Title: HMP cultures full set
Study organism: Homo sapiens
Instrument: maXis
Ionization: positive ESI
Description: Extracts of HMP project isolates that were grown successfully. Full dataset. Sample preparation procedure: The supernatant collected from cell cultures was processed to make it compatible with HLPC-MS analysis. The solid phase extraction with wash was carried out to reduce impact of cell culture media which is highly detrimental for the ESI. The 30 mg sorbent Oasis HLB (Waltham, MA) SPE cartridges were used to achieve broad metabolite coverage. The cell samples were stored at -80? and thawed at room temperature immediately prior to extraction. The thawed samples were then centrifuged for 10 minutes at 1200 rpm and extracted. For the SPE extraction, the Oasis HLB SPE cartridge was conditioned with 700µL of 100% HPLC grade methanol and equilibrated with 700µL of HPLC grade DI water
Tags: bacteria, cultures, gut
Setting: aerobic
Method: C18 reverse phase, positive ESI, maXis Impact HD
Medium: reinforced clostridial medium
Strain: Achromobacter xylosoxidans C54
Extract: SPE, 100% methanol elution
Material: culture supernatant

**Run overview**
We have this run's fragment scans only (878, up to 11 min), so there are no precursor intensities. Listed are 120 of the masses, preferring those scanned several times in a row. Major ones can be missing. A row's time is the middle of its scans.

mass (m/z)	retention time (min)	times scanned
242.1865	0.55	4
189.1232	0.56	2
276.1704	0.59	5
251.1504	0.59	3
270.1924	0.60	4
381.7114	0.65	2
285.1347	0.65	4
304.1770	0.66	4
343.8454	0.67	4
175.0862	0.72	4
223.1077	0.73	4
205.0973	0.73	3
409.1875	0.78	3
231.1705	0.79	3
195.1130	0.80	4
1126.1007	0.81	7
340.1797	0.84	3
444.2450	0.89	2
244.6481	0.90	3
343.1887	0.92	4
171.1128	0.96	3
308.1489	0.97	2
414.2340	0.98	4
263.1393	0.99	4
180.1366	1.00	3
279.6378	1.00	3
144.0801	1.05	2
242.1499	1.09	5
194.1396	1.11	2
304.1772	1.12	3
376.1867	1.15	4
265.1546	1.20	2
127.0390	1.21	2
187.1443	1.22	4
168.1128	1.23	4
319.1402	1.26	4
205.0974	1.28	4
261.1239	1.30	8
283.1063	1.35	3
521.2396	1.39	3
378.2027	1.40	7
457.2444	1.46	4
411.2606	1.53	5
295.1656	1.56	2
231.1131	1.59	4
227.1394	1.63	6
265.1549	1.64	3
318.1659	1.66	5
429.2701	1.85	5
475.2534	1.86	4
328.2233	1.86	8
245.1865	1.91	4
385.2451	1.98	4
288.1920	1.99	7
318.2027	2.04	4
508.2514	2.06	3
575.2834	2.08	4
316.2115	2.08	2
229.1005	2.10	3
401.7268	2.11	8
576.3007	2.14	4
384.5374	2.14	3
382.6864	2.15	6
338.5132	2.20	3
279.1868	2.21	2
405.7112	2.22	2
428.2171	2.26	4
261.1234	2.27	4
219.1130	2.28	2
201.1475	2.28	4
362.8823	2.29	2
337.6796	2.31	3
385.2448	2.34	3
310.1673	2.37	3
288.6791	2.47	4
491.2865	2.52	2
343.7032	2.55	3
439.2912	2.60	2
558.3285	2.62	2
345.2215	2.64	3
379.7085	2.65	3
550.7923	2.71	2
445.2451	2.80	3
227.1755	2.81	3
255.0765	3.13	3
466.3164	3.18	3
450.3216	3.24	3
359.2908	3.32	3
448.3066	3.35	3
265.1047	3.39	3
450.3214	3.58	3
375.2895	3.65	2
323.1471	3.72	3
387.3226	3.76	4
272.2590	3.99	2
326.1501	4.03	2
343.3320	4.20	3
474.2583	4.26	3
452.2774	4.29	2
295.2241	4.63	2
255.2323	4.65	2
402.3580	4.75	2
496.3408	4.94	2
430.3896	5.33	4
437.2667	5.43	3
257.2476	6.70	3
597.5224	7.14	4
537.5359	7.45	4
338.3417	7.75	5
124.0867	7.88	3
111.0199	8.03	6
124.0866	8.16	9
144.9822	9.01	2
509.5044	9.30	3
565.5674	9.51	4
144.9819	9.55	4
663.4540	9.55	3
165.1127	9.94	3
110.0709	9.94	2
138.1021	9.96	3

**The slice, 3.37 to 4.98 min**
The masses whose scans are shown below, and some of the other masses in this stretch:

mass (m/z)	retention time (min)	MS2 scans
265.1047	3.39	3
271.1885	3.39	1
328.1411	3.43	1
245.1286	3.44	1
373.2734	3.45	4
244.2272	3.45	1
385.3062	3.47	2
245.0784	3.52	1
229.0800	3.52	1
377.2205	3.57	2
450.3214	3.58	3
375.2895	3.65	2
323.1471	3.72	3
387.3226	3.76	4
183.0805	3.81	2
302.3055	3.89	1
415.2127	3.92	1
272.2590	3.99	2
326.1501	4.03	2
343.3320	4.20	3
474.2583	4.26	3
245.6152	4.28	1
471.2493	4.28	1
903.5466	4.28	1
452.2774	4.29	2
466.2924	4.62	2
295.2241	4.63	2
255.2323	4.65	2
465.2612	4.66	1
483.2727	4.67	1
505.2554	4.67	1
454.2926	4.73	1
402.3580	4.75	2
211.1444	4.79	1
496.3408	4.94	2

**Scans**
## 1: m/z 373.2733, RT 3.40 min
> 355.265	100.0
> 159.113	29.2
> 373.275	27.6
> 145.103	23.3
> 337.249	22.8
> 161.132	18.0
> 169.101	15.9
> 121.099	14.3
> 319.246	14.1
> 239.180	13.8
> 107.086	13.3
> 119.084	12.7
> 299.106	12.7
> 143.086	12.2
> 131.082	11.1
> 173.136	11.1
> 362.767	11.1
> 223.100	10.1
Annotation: The ion is C24H37O3+. Likely class: Steroids and steroid derivatives.
Peak formulas, by exact mass: 107.086: C8H11+ | 143.086: C11H11+ | 161.132: C12H17+ | 169.101: C13H13+ | 239.180: C18H23+ | 355.265: C24H35O2+ (H2O lost) | 373.275: precursor

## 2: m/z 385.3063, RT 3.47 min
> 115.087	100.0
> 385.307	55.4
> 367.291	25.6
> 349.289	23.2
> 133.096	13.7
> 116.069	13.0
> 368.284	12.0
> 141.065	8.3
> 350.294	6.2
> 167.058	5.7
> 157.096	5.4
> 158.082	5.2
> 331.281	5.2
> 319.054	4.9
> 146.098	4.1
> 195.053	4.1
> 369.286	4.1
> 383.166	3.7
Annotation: Ion C21H41N2O4+, likely [M+H]+ of C21H40N2O4; structure open. Likely class: Carboxylic acids and derivatives.
Peak formulas, by exact mass: 115.087: C5H11N2O+ | 116.069: C5H10NO2+ | 133.096: C5H13N2O2+ | 141.065: C6H9N2O2+ | 157.096: C7H13N2O2+ | 331.281: C19H39O4+ (C2H2N2 lost) | 385.307: precursor
Candidates for C21H40N2O4 [M+H]+, with the chance of each: 2,5-bis(octanoylamino)pentanoic acid, CCCCCCCC(=O)NCCCC(NC(=O)CCCCCCC)C(=O)O 16% | CCCCCCCCC(=O)CCCCCCC(=O)NC(CCCN)C(=O)O (in silico) 13% | none of these 71%

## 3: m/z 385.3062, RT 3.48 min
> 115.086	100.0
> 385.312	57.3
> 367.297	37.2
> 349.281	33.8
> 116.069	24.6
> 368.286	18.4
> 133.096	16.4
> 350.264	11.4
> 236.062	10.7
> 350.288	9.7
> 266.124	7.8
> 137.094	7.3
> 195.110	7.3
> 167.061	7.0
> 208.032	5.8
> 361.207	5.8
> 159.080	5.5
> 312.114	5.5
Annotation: Mass differences fit H2O to 367.297. By mass alone: 133.096 C5H13N2O2+, 116.069 C5H10NO2+, 115.086 C5H11N2O+.

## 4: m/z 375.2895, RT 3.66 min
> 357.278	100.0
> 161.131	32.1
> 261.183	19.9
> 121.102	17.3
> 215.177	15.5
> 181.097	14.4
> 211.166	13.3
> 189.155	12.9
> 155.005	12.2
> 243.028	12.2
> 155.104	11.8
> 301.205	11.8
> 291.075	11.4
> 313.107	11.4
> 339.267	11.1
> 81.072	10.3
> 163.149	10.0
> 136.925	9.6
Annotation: The ion is C24H39O3+. Likely class: Steroids and steroid derivatives.
Peak formulas, by exact mass: 121.102: C9H13+ | 161.131: C12H17+ | 163.149: C12H19+ | 261.183: C17H25O2+ | 339.267: C24H35O+ (2 H2O lost) | 357.278: C24H37O2+ (H2O lost)
Candidates for C24H38O3 [M+H]+, with the chance of each: CC(CCC(=O)O)C1CCC2C3C(=O)CC4CCCCC4(C)C3CCC12C 7% | CC(CCCO)C1CCC2C3C(=O)C=C4CC(O)CCC4(C)C3CCC12C 4% | none of these 89%

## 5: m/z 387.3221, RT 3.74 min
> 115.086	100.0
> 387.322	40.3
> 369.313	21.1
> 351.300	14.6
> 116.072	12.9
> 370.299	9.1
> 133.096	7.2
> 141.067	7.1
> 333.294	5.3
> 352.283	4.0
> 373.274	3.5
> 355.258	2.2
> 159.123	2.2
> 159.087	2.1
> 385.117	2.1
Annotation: Tentatively 3-hydroxyhexadecanoyl ornithine, CCCCCCCCCCCCCC(O)CC(=O)NC(CCCN)C(=O)O or a related isomer (C21H42N2O4, [M+H]+).
Peak formulas, by exact mass: 115.086: C5H11N2O+ | 116.072: C5H10NO2+ | 133.096: C5H13N2O2+ | 351.300: C21H39N2O2+ (2 H2O lost) | 369.313: C21H41N2O3+ (H2O lost) | 387.322: precursor

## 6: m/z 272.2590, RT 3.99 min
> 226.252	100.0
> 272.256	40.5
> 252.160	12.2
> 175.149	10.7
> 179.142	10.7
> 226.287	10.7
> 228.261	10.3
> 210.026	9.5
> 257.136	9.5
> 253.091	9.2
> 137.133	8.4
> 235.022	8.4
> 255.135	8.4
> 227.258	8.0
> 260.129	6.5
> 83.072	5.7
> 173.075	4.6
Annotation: The ion is C16H34NO2+.
Peak formulas, by exact mass: 137.133: C10H17+ | 226.252: C15H32N+ (CH2O2 lost) | 272.256: precursor

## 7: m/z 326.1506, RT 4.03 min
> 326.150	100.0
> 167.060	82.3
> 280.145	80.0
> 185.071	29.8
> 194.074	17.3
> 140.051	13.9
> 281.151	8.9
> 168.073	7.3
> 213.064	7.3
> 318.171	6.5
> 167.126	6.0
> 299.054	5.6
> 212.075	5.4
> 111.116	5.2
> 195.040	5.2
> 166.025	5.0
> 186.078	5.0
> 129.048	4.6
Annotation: Ion C18H20N3O3+, likely [M+H]+ of C18H19N3O3; structure open.
Peak formulas, by exact mass: 111.116: C8H15+ | 166.025: C6H4N3O3+ | 167.060: C11H7N2+ | 185.071: C11H9N2O+ | 194.074: C14H10O+• | 280.145: C17H18N3O+ (CH2O2 lost) | 326.150: precursor
Candidates for C18H19N3O3 [M+H]+, with the chance of each: CCC(C)C(NC(=O)c1cc2c(cn1)[nH]c1ccccc12)C(=O)O 12% | CCC(C)C(NC(=O)c1nccc2c1[nH]c1ccccc12)C(=O)O (in silico) 9% | CC(C)CC(NC(=O)c1cc2c(cn1)[nH]c1ccccc12)C(=O)O 5% | none of these 74%

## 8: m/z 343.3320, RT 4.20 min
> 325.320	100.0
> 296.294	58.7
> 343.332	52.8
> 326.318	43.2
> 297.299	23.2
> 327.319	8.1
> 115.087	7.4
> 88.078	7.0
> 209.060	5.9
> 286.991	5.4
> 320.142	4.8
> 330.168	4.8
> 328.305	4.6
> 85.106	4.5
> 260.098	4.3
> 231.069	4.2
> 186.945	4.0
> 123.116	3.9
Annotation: Tentative composition C20H43N2O2+.
Peak formulas, by exact mass: 115.087: C5H11N2O+ | 296.294: C19H38NO+ (CH5NO lost) | 325.320: C20H41N2O+ (H2O lost)

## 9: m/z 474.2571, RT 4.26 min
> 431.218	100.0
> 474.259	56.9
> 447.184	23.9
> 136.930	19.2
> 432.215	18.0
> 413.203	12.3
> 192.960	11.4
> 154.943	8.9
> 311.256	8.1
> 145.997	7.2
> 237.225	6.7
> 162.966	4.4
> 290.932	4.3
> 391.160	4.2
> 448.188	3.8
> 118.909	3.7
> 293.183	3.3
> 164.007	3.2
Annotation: Likely the lipid LPE 16:1 (C21H42NO7P, [M+Na]+).
Peak formulas, by exact mass: 145.997: C2H6NNaO3P+ | 413.203: C19H35NaO6P+ (C2H7NO lost) | 431.218: C19H37NaO7P+ (C2H5N lost) | 432.215: C18H36NNaO7P+ (C3H6 lost) | 474.259: precursor

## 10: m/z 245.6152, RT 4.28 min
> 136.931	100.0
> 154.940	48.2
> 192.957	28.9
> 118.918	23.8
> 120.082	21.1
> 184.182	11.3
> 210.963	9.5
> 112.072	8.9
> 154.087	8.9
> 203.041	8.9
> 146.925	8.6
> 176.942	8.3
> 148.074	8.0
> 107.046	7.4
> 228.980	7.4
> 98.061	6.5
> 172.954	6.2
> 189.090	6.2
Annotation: Reads as inorganic or metal-containing ion. A better scan would help confirm this.

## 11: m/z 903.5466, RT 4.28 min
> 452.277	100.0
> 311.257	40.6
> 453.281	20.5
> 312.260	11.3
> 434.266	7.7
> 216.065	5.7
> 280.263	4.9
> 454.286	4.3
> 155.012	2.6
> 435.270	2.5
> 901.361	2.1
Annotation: Comes out with scan 9, and the two masses fit one molecule, C21H42NO7P, as [M+Na]+ there and [2M+H]+ here. So this ion is probably C42H85N2O14P2+.
Peak formulas, by exact mass: 280.263: C18H34NO+ | 311.257: C19H35O3+

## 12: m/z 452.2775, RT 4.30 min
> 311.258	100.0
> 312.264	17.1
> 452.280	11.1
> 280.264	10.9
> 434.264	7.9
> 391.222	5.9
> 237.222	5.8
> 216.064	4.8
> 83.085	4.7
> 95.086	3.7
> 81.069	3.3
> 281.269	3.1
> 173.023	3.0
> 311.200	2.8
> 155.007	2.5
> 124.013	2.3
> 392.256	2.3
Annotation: Elutes with scan 9, and together they fit one molecule, C21H42NO7P, as [M+Na]+ there and [M+H]+ here. Level 3: LPE 16:1 | C21H42NO7P | [M+H]+.
Peak formulas, by exact mass: 83.085: C6H11+ | 237.222: C16H29O+ | 280.264: C18H34NO+ | 311.258: C19H35O3+ | 391.222: C19H36O6P+ (C2H7NO lost) | 434.264: C21H41NO6P+ (H2O lost) | 452.280: precursor

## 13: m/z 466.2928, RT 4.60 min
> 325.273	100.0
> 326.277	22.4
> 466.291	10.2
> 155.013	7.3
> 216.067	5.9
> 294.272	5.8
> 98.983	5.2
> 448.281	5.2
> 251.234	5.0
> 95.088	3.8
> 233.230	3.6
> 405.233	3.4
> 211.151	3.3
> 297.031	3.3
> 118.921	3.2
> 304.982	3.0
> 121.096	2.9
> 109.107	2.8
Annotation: Fragments are those of a lysophosphatidylethanolamine. Mass fits LPE 17:1, C22H44NO7P, as [M+H]+.
Peak formulas, by exact mass: 325.273: C20H37O3+ | 448.281: C22H43NO6P+ (H2O lost) | 466.291: precursor

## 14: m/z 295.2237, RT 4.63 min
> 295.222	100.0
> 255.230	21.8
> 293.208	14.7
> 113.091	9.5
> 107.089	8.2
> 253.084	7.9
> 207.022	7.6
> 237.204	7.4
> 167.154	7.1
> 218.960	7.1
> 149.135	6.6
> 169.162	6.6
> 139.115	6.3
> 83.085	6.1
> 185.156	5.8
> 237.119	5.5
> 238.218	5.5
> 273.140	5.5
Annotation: By mass alone: 83.085 C6H11+.

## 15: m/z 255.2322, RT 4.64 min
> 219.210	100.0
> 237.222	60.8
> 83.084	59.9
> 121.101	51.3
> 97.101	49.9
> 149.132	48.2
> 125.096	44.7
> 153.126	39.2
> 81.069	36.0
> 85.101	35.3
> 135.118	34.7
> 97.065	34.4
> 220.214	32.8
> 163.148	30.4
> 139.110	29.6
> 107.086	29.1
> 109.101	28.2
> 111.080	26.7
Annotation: The ion is C16H31O2+.
Peak formulas, by exact mass: 81.069: C6H9+ | 83.084: C6H11+ | 85.101: C6H13+ | 97.065: C6H9O+ | 97.101: C7H13+ | 107.086: C8H11+ | 109.101: C8H13+ | 111.080: C7H11O+ | 121.101: C9H13+ | 125.096: C8H13O+ | 139.110: C9H15O+ | 153.126: C10H17O+ | 219.210: C16H27+ (2 H2O lost) | 237.222: C16H29O+ (H2O lost)

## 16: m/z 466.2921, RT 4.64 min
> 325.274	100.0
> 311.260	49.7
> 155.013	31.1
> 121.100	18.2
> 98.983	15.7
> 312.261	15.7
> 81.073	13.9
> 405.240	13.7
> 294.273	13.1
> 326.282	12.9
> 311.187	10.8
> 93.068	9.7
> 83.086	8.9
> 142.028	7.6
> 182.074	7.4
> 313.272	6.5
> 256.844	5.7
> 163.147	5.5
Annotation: Fragments are those of a lysophosphatidylethanolamine. Mass fits LPE 17:1, C22H44NO7P, as [M+H]+.
Peak formulas, by exact mass: 83.086: C6H11+ | 98.983: H4O4P+ | 121.100: C9H13+ | 163.147: C12H19+ | 313.272: C19H37O3+ | 325.274: C20H37O3+ | 405.240: C20H38O6P+ (C2H7NO lost)

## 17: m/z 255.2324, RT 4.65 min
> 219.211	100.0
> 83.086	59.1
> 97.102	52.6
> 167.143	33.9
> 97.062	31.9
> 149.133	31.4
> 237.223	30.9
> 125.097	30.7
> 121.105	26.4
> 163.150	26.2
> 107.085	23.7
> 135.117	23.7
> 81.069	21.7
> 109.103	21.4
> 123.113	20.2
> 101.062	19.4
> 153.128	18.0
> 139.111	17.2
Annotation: The ion is C16H31O2+.
Peak formulas, by exact mass: 81.069: C6H9+ | 83.086: C6H11+ | 97.102: C7H13+ | 107.085: C8H11+ | 125.097: C8H13O+ | 135.117: C10H15+ | 139.111: C9H15O+ | 153.128: C10H17O+ | 167.143: C11H19O+ (C5H12O lost) | 219.211: C16H27+ (2 H2O lost) | 237.223: C16H29O+ (H2O lost)

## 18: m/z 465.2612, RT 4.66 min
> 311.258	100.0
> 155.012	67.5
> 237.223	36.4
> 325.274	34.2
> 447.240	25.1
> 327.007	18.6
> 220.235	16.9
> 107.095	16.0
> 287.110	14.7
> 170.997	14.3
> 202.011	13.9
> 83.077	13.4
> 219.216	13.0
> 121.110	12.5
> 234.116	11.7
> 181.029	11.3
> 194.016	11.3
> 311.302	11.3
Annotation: A weak lead: LPG 16:1, C22H43O9P, [M+H-H2O]+.

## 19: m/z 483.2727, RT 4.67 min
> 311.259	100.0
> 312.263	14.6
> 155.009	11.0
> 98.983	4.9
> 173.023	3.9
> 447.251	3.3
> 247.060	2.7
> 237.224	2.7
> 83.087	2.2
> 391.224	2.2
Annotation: Ion C22H44O9P+, likely [M+H]+ of C22H43O9P; structure open. Likely class: Glycerophospholipids.
Peak formulas, by exact mass: 98.983: H4O4P+ | 155.009: C3H8O5P+ | 311.259: C19H35O3+

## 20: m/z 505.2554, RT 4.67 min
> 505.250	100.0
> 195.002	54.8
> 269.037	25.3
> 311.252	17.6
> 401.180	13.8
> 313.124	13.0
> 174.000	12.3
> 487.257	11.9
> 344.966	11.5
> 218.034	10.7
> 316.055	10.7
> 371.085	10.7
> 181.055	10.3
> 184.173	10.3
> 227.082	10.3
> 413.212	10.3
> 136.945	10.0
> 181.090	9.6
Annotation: Elutes with scan 19, and the two masses fit one molecule, C22H43O9P, as [M+H]+ there and [M+Na]+ here. That would make the ion C22H43NaO9P+.

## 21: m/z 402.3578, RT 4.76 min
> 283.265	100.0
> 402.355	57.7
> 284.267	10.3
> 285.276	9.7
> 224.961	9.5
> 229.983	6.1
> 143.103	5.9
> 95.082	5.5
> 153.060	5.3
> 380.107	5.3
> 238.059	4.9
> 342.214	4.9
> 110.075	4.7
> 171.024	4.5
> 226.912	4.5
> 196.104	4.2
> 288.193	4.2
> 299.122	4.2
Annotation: The ion is C23H48NO4+. A better scan would help confirm this.

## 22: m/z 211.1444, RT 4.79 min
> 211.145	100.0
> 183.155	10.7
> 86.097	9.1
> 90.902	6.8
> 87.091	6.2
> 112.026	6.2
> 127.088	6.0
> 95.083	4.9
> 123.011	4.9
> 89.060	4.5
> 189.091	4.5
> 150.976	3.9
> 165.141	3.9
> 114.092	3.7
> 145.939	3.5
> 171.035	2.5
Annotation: Ion C11H19N2O2+, likely [M+H]+ of C11H18N2O2; structure open.

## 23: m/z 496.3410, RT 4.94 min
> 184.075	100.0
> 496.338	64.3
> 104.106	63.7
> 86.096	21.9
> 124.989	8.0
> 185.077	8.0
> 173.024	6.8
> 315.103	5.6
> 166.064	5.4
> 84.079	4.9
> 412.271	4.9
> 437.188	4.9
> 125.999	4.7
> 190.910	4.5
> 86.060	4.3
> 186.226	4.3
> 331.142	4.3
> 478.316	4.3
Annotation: Fragments are those of a lysophosphatidylcholine. Mass fits LPC 16:0, C24H50NO7P, as [M+H]+. The spectrum gives chain length, not branching or attachment site.
Peak formulas, by exact mass: 86.060: C4H8NO+ | 86.096: C5H12N+ | 104.106: C5H14NO+ | 166.064: C12H8N+ | 184.075: C12H10NO+ | 496.338: precursor

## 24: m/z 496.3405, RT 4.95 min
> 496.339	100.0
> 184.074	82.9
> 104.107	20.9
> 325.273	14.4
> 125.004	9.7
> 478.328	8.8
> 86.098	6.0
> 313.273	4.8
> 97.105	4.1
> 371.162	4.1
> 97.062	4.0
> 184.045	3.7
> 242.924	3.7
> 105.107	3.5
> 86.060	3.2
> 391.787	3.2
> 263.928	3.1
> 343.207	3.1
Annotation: Fragments are those of a lysophosphatidylcholine. Mass fits LPC 16:0, C24H50NO7P, as [M+H]+.
Peak formulas, by exact mass: 104.107: C5H14NO+ | 184.074: C5H15NO4P+ | 313.273: C19H37O3+ | 325.273: C20H37O3+ | 478.328: C24H49NO6P+ (H2O lost) | 496.339: precursor

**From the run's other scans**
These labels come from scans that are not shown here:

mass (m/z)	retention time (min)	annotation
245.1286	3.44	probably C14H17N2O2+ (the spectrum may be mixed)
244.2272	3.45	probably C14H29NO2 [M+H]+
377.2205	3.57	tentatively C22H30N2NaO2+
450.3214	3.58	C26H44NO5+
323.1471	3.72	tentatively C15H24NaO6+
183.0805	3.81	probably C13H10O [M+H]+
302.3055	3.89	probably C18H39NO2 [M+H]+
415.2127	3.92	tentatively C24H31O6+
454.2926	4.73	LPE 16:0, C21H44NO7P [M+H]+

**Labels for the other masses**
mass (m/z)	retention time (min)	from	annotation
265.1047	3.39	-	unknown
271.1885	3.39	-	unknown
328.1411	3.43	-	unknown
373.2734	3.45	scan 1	C24H37O3+
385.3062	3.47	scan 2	probably C21H40N2O4 [M+H]+
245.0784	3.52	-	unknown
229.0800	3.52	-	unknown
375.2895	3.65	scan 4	C24H39O3+
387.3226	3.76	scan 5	tentatively 3-hydroxyhexadecanoyl ornithine or an isomer, C21H42N2O4 [M+H]+
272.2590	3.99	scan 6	C16H34NO2+
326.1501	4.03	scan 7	probably C18H19N3O3 [M+H]+
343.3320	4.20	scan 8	tentatively C20H43N2O2+
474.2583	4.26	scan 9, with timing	probably [M+Na]+ of the molecule that gives 452.2774 (LPE 16:1)
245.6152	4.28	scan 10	probably an inorganic or metal-containing ion
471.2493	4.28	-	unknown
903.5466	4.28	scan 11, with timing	probably [2M+H]+ of the molecule that gives 452.2774 (LPE 16:1)
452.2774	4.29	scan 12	LPE 16:1, C21H42NO7P [M+H]+
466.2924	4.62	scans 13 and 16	LPE 17:1, C22H44NO7P [M+H]+
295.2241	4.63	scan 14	unknown
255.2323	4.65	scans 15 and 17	C16H31O2+
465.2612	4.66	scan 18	tentatively LPG 16:1, C22H43O9P [M+H-H2O]+
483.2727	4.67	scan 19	probably C22H43O9P [M+H]+
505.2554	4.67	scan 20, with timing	probably [M+Na]+ of the molecule that gives 483.2727 (C22H43O9P)
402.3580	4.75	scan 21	probably C23H48NO4+
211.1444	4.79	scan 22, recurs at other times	probably C11H18N2O2 [M+H]+ (perhaps background, or a peak's tail)
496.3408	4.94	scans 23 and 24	LPC 16:0, C24H50NO7P [M+H]+

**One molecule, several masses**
- At 4.29 min, 3 masses probably come from one molecule, LPE 16:1 (C21H42NO7P): 452.2774 [M+H]+, 474.2583 [M+Na]+ and 903.5466 [2M+H]+.
- At 4.67 min, 2 masses probably come from one molecule, C22H43O9P: 483.2727 [M+H]+ and 505.2554 [M+Na]+.